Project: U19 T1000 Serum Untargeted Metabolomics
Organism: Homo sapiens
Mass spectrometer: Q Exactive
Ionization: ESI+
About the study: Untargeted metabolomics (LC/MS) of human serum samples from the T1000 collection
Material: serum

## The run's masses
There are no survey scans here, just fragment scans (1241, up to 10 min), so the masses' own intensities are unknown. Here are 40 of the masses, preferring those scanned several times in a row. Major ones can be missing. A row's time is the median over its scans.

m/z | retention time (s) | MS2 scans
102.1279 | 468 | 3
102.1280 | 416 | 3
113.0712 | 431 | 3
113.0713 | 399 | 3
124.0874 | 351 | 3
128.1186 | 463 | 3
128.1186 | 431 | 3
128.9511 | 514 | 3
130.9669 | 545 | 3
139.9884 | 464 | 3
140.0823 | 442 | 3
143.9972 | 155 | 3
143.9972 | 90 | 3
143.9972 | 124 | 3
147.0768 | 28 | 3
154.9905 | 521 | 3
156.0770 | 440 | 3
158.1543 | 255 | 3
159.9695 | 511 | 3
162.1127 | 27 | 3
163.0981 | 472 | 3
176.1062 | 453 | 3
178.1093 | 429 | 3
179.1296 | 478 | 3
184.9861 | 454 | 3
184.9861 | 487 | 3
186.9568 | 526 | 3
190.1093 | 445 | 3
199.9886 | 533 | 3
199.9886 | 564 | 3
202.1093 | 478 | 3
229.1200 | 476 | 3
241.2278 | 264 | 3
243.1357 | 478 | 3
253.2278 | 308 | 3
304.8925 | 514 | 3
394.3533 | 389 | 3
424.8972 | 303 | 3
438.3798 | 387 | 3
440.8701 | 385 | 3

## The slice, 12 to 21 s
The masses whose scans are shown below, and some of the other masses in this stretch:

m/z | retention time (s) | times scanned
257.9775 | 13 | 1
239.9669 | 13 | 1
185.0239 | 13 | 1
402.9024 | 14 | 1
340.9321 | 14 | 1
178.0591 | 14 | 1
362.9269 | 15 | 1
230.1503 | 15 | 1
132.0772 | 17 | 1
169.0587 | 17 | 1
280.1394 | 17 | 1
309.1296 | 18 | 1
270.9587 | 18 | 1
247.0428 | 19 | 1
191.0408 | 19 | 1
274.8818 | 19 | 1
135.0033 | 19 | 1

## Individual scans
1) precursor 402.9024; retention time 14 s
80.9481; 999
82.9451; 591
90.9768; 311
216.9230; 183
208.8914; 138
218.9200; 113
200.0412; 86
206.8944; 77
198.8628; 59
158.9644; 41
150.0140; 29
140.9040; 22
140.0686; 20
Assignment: Reads as inorganic or metal-containing ion.

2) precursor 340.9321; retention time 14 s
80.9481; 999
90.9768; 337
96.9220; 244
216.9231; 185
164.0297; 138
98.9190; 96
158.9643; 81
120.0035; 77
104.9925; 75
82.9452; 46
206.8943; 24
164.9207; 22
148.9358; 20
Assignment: Reads as inorganic or metal-containing ion.

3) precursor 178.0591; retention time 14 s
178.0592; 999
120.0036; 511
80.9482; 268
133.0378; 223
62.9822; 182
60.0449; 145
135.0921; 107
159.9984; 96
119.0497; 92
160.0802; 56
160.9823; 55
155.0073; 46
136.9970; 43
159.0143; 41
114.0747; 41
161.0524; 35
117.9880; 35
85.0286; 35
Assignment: Tentative composition C6H9N3NaO2+.

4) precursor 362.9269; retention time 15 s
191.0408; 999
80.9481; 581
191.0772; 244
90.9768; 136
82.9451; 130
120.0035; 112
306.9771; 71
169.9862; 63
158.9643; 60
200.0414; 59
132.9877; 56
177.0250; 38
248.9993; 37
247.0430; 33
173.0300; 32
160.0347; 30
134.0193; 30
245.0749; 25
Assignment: Reads as salt cluster ion. This scan alone may not settle the call.

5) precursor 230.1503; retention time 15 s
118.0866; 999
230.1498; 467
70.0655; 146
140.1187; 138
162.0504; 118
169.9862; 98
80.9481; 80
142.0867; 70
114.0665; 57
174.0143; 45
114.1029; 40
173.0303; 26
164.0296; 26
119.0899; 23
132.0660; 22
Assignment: Tentative composition C10H20N3O3+. Another ion of the same compound would help confirm this.
Annotated peaks: 230.1498 C10H20N3O3+ precursor | 142.0867 C7H12NO2+ | 140.1187 C7H14N3+ | 118.0866 C5H12NO2+ | 114.1029 C5H12N3+ | 114.0665 C4H8N3O+ | 70.0655 C4H8N+

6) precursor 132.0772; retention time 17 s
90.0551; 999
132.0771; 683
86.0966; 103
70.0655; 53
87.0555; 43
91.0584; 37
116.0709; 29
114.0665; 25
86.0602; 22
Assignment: [M+H]+ of C4H9N3O2, probably Creatine, CN(CC(=O)O)C(=N)N. Class: Carboxylic acids and derivatives.
Possible structures for C4H9N3O2 [M+H]+ (probability): Creatine, CN(CC(=O)O)C(=N)N 0.89 | none of these 0.11
Annotated peaks: 132.0771 C4H10N3O2+ precursor | 90.0551 C3H8NO2+ | 87.0555 C3H7N2O+

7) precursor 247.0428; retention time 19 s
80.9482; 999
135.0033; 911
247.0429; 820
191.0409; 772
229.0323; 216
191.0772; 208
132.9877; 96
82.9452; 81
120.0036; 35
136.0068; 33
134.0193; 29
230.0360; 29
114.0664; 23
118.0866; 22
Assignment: Tentative composition C7H12NaO8+. This spectrum alone may not be enough to confirm it. Some main peaks are unassigned, so the spectrum may be mixed.

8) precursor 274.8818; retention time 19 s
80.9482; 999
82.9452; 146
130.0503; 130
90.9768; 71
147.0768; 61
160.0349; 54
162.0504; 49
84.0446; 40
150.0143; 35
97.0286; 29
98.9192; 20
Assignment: Probably not a sample metabolite as such: salt cluster ion, C2H2O4Cl2Na5+.

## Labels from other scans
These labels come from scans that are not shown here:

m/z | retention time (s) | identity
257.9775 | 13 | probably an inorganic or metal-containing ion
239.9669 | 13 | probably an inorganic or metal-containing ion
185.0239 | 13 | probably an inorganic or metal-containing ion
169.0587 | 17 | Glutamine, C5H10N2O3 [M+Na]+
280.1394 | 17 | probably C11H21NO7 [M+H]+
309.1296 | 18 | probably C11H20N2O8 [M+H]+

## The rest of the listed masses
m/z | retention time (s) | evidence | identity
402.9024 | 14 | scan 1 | probably an inorganic or metal-containing ion
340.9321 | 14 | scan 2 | probably an inorganic or metal-containing ion
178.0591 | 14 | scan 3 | tentatively C6H9N3NaO2+
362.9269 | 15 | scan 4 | probably a salt cluster ion
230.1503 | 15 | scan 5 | tentatively C10H20N3O3+
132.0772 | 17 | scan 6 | likely Creatine, C4H9N3O2 [M+H]+
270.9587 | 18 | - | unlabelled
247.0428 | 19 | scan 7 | tentatively C7H12NaO8+ (the spectrum may be mixed)
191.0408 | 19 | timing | probably [M+2Na-H]+ of the molecule that gives 169.0587 (Glutamine)
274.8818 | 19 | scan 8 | probably a salt cluster ion
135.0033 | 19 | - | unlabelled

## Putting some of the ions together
- At 17 s, 2 masses probably come from one molecule, Glutamine (C5H10N2O3): 169.0587 [M+Na]+ and 191.0408 [M+2Na-H]+.